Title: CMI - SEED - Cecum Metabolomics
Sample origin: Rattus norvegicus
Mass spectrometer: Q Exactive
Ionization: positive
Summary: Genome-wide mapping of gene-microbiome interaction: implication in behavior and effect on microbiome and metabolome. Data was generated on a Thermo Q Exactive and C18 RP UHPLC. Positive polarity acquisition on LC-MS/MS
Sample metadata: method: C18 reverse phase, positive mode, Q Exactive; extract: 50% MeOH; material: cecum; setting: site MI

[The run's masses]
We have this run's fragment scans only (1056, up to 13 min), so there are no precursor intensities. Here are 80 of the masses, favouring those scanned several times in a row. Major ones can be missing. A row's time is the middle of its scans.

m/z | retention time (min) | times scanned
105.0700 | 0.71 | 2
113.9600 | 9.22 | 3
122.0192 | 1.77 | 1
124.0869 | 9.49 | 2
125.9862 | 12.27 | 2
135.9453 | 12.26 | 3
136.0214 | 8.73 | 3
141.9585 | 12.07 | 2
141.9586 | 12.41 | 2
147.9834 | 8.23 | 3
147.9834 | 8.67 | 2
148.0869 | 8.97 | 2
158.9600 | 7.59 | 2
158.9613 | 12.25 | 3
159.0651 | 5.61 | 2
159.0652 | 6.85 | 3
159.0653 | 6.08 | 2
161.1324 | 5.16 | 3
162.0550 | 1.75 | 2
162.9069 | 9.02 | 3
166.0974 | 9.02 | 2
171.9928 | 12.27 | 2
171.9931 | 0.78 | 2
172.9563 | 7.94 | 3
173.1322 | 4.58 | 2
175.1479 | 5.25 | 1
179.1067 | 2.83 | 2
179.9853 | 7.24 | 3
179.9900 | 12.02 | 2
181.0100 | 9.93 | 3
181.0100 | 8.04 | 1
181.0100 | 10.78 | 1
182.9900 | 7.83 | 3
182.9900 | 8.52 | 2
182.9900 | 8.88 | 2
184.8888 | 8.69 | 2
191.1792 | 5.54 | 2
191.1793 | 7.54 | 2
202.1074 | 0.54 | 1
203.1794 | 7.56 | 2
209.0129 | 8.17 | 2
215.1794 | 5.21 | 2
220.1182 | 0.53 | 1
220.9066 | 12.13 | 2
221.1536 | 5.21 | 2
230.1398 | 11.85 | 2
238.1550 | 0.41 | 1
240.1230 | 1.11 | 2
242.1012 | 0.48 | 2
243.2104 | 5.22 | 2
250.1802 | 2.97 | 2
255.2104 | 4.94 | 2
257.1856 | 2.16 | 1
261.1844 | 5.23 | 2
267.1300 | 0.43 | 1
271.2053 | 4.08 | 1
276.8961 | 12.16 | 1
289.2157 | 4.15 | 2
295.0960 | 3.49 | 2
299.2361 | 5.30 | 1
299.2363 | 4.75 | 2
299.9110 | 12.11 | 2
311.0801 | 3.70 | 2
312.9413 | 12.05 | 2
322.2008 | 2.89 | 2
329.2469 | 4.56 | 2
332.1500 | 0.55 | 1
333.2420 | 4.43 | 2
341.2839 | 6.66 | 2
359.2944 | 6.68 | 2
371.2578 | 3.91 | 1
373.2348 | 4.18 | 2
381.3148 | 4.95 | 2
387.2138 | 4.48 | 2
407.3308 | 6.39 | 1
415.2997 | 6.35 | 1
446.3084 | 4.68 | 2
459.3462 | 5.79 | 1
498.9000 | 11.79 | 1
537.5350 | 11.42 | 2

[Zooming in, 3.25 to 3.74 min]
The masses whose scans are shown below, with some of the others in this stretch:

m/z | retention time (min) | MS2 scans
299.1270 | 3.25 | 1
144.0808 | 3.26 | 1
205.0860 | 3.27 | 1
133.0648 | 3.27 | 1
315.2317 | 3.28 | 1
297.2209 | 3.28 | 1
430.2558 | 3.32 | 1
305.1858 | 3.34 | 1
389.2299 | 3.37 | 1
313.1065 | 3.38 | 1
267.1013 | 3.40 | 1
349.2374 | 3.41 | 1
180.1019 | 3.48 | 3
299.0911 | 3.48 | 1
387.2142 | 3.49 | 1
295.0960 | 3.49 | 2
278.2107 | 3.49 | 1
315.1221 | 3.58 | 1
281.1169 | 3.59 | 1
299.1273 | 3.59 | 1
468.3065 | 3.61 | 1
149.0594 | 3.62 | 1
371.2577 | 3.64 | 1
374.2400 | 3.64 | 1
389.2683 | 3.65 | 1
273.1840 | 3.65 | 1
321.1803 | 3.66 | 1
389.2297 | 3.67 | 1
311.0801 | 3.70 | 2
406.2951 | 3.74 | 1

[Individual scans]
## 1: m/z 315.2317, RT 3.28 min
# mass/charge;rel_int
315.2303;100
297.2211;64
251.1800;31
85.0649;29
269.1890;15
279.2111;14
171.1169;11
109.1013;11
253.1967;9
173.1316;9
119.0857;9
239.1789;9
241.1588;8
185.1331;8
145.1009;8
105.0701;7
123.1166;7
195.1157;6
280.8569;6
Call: Composition C21H31O2+; not identified further. (p = 1.00).
Candidates, with the chance of each:
  7-Dehydropregnenolone, CC(=O)C1CCC2C3=CC=C4CC(O)CCC4(C)C3CCC12C as [M+H]+: 0.23
  Alfaxalone, CC(=O)C1CCC2C3CCC4CC(O)CCC4(C)C3C(=O)CC12C as [M+H-H2O]+: 0.14
  7alpha-hydroxypregnenolone, CC(=O)C1CCC2C3C(O)C=C4CC(O)CCC4(C)C3CCC12C as [M+H-H2O]+: 0.03
  none of these: 0.60
Annotated peaks:
  315.2303 C21H31O2+ (precursor)
  297.2211 C21H29O+ (H2O lost)
  279.2111 C21H27+ (2 H2O lost)
  269.1890 C19H25O+ (C2H6O lost)
  251.1800 C19H23+
  241.1588 C17H21O+ (C4H10O lost)
  239.1789 C18H23+ (C3H8O2 lost)
  185.1331 C14H17+
  173.1316 C13H17+
  171.1169 C13H15+
  145.1009 C11H13+
  123.1166 C9H15+
  119.0857 C9H11+
  109.1013 C8H13+
  105.0701 C8H9+
  85.0649 C5H9O+

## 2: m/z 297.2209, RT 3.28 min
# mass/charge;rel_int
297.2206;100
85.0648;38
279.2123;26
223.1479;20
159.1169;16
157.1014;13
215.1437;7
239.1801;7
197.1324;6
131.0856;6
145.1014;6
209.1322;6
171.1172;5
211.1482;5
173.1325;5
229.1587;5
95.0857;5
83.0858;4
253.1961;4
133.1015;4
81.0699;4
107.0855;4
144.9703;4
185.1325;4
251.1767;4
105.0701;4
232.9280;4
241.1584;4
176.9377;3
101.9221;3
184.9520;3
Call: Composition C21H29O+; not identified further. (p = 0.96).
Annotated peaks:
  297.2206 C21H29O+ (precursor)
  253.1961 C19H25+ (C2H4O lost)
  241.1584 C17H21O+ (C4H8 lost)
  239.1801 C18H23+ (C3H6O lost)
  229.1587 C16H21O+ (C5H8 lost)
  223.1479 C17H19+ (C4H10O lost)
  215.1437 C15H19O+ (C6H10 lost)
  211.1482 C16H19+ (C5H10O lost)
  209.1322 C16H17+ (C5H12O lost)
  197.1324 C15H17+
  185.1325 C14H17+
  173.1325 C13H17+
  171.1172 C13H15+
  159.1169 C12H15+
  157.1014 C12H13+
  145.1014 C11H13+
  133.1015 C10H13+
  131.0856 C10H11+
  107.0855 C8H11+
  105.0701 C8H9+
  95.0857 C7H11+
  85.0648 C5H9O+
  83.0858 C6H11+
  81.0699 C6H9+

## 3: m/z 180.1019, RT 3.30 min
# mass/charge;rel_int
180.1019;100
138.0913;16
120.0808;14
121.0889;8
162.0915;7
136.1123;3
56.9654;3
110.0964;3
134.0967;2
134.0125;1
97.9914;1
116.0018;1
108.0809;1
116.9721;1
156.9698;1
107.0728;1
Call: Composition C10H14NO2+; not identified further. (p = 0.99).
Annotated peaks:
  180.1019 C10H14NO2+ (precursor)
  162.0915 C10H12NO+ (H2O lost)
  138.0913 C8H12NO+ (C2H2O lost)
  136.1123 C9H14N+ (CO2 lost)
  134.0967 C9H12N+ (CH2O2 lost)
  121.0889 C8H11N+•
  120.0808 C8H10N+ (C2H4O2 lost)
  110.0964 C7H12N+ (C3H2O2 lost)
  108.0809 C7H10N+ (C3H4O2 lost)

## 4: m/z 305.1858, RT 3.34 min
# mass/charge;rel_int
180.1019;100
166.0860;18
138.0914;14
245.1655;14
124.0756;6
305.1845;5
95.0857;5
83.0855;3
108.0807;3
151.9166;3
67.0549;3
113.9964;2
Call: Composition C17H25N2O3+; not identified further. (p = 0.98).
Annotated peaks:
  305.1845 C17H25N2O3+ (precursor)
  245.1655 C15H21N2O+ (C2H4O2 lost)
  180.1019 C10H14NO2+
  166.0860 C9H12NO2+
  138.0914 C8H12NO+
  124.0756 C7H10NO+
  95.0857 C7H11+

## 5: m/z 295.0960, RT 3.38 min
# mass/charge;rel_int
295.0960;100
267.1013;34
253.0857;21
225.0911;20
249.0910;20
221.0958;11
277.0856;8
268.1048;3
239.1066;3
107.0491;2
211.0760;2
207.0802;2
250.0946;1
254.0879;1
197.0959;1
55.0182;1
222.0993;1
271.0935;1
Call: Composition C18H15O4+; not identified further. (p = 1.00).
Annotated peaks:
  295.0960 C18H15O4+ (precursor)
  277.0856 C18H13O3+ (H2O lost)
  267.1013 C17H15O3+ (CO lost)
  253.0857 C16H13O3+ (C2H2O lost)
  249.0910 C17H13O2+ (CH2O2 lost)
  239.1066 C16H15O2+ (C2O2 lost)
  225.0911 C15H13O2+ (C3H2O2 lost)
  221.0958 C16H13O+ (C2H2O3 lost)
  211.0760 C14H11O2+ (C4H4O2 lost)
  207.0802 C15H11O+ (C3H4O3 lost)
  107.0491 C7H7O+

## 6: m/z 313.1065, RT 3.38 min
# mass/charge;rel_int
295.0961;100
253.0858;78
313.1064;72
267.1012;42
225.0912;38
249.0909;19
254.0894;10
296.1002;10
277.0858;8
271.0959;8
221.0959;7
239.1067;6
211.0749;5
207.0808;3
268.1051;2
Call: Ion C18H17O5+, likely [M+H]+ of C18H16O5; structure open. (p = 0.90).
Annotated peaks:
  313.1064 C18H17O5+ (precursor)
  295.0961 C18H15O4+ (H2O lost)
  277.0858 C18H13O3+ (2 H2O lost)
  271.0959 C16H15O4+ (C2H2O lost)
  267.1012 C17H15O3+ (CH2O2 lost)
  253.0858 C16H13O3+ (C2H4O2 lost)
  249.0909 C17H13O2+ (CH2O2 + H2O lost)
  239.1067 C16H15O2+ (C2H2O3 lost)
  225.0912 C15H13O2+ (C3H4O3 lost)
  221.0959 C16H13O+ (C2H4O4 lost)
  211.0749 C14H11O2+

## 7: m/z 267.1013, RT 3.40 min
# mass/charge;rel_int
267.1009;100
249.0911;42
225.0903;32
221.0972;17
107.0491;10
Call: Composition C17H15O3+; not identified further. (p = 1.00).
Annotated peaks:
  267.1009 C17H15O3+ (precursor)
  249.0911 C17H13O2+ (H2O lost)
  225.0903 C15H13O2+ (C2H2O lost)
  107.0491 C7H7O+

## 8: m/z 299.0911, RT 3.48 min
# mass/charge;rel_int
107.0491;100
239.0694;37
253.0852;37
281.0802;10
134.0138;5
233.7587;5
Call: Composition C17H15O5+; not identified further. (p = 1.00).
Annotated peaks:
  281.0802 C17H13O4+ (H2O lost)
  253.0852 C16H13O3+ (CH2O2 lost)
  239.0694 C15H11O3+ (C2H4O2 lost)
  107.0491 C7H7O+

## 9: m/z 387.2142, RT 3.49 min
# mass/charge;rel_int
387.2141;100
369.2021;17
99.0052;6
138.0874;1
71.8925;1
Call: Composition C21H32NaO5+; not identified further. (p = 0.92).
Annotated peaks:
  387.2141 C21H32NaO5+ (precursor)
  369.2021 C21H30NaO4+ (H2O lost)
  99.0052 C2H4NaO3+

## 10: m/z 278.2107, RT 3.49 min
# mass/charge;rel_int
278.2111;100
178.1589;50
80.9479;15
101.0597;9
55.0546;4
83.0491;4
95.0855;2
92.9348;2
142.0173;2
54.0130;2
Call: Composition C17H28NO2+; not identified further. (p = 1.00).
Annotated peaks:
  278.2111 C17H28NO2+ (precursor)
  178.1589 C12H20N+
  101.0597 C5H9O2+
  95.0855 C7H11+
  83.0491 C5H7O+
  55.0546 C4H7+

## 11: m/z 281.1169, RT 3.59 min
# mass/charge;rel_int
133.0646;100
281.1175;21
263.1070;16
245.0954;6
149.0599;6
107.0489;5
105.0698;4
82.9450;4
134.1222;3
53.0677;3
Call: Composition C18H17O3+; not identified further. (p = 0.98). Class: Furanoid lignans.
Annotated peaks:
  281.1175 C18H17O3+ (precursor)
  263.1070 C18H15O2+ (H2O lost)
  245.0954 C18H13O+ (2 H2O lost)
  149.0599 C9H9O2+
  133.0646 C9H9O+
  107.0489 C7H7O+

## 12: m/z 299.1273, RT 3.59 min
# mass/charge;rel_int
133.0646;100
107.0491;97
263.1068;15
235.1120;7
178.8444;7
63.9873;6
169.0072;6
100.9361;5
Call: Enterolactone, O=C1OCC(Cc2cccc(O)c2)C1Cc1cccc(O)c1 or a close isomer (C18H18O4, [M+H]+). (p = 0.90). Class: Furanoid lignans.
Candidates for C18H18O4 [M+H]+, with the chance of each:
  Enterolactone, O=C1OCC(Cc2cccc(O)c2)C1Cc1cccc(O)c1: 0.44
  none of these: 0.56
Annotated peaks:
  263.1068 C18H15O2+ (2 H2O lost)
  235.1120 C17H15O+ (CH2O2 + H2O lost)
  133.0646 C9H9O+
  107.0491 C7H7O+

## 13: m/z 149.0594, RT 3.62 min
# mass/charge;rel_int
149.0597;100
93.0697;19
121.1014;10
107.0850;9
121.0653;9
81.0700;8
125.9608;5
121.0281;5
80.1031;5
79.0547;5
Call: Composition C9H9O2+; not identified further. (p = 1.00).
Annotated peaks:
  149.0597 C9H9O2+ (precursor)
  121.0653 C8H9O+ (CO lost)
  121.0281 C7H5O2+ (C2H4 lost)
  93.0697 C7H9+ (C2O2 lost)
  79.0547 C6H7+ (C3H2O2 lost)

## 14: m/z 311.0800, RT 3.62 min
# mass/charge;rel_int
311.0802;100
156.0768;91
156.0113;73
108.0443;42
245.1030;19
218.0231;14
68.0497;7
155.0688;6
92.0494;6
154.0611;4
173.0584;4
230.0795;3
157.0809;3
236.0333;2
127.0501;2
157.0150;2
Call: Putatively Sulfadimethoxine (C12H14N4O4S, [M+H]+): COc1cc(NS(=O)(=O)c2ccc(N)cc2)nc(OC)n1 Alternative with the same formula: Sulfadoxine (COc1ncnc(NS(=O)(=O)c2ccc(N)cc2)c1OC). Belongs to Benzenoids / Benzene and substituted derivatives.
Annotated peaks:
  311.0802 C12H15N4O4S+ (precursor)
  245.1030 C12H13N4O2+ (H2O2S lost)
  218.0231 C6H8N3O4S+ (C6H7N lost)
  156.0768 C6H10N3O2+
  156.0113 C6H6NO2S+
  154.0611 C6H8N3O2+
  127.0501 C5H7N2O2+
  108.0443 C6H6NO+
  92.0494 C6H6N+

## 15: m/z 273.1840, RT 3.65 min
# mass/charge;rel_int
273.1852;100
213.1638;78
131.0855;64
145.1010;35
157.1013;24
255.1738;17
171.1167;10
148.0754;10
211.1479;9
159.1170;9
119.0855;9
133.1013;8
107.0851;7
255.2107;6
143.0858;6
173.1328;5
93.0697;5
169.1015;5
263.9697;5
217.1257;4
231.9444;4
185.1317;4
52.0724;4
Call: Composition C18H25O2+; not identified further. (p = 1.00).
Annotated peaks:
  273.1852 C18H25O2+ (precursor)
  255.1738 C18H23O+ (H2O lost)
  213.1638 C16H21+ (C2H4O2 lost)
  211.1479 C16H19+ (C2H6O2 lost)
  185.1317 C14H17+ (C4H8O2 lost)
  173.1328 C13H17+
  171.1167 C13H15+
  169.1015 C13H13+
  159.1170 C12H15+
  157.1013 C12H13+
  145.1010 C11H13+
  143.0858 C11H11+
  133.1013 C10H13+
  131.0855 C10H11+
  119.0855 C9H11+
  107.0851 C8H11+
  93.0697 C7H9+

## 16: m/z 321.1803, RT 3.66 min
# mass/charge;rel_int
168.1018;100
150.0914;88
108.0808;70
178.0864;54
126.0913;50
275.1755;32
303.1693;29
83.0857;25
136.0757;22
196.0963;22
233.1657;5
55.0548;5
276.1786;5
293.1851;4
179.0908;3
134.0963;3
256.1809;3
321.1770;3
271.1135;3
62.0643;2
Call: Ion C17H25N2O4+, likely [M+H]+ of C17H24N2O4; structure open. (p = 0.92).
Annotated peaks:
  303.1693 C17H23N2O3+ (H2O lost)
  293.1851 C16H25N2O3+ (CO lost)
  275.1755 C16H23N2O2+ (CH2O2 lost)
  233.1657 C14H21N2O+ (C3H4O3 lost)
  196.0963 C10H14NO3+
  178.0864 C10H12NO2+
  168.1018 C9H14NO2+
  150.0914 C9H12NO+
  136.0757 C8H10NO+
  126.0913 C7H12NO+
  108.0808 C7H10N+
  83.0857 C6H11+
  55.0548 C4H7+

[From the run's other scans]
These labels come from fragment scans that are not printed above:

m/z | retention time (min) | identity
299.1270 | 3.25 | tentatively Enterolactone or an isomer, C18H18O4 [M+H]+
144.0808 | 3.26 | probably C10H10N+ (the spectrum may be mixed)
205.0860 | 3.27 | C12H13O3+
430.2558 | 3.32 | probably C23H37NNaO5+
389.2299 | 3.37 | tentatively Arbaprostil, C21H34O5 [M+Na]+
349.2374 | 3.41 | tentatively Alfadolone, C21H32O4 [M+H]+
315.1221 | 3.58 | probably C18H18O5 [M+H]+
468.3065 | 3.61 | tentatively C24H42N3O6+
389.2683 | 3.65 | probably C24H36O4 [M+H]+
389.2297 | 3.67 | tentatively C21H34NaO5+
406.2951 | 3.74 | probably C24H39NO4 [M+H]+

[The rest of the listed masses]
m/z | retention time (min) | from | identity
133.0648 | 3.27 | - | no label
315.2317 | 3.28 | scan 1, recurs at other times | C21H31O2+ (perhaps background, or a peak's tail)
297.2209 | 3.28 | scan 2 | C21H29O+
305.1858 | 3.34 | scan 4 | C17H25N2O3+
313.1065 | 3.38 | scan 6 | probably C18H16O5 [M+H]+
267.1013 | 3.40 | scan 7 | C17H15O3+
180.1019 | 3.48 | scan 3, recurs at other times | C10H14NO2+ (perhaps background, or a peak's tail)
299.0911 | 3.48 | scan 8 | C17H15O5+
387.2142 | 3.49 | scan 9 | C21H32NaO5+
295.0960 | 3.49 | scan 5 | C18H15O4+
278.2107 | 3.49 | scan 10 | C17H28NO2+
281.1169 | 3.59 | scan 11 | C18H17O3+
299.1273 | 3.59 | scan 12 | Enterolactone or an isomer, C18H18O4 [M+H]+
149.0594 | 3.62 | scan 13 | C9H9O2+
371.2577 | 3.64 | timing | probably [M+H-H2O]+ of the molecule that gives 389.2683 (C24H36O4)
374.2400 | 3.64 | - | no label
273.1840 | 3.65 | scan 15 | C18H25O2+
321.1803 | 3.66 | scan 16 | probably C17H24N2O4 [M+H]+
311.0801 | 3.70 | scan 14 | putatively Sulfadimethoxine or an isomer, C12H14N4O4S [M+H]+, often an added standard

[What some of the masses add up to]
- At 3.65 min, 2 masses probably come from one molecule, C24H36O4: 389.2683 [M+H]+ and 371.2577 [M+H-H2O]+.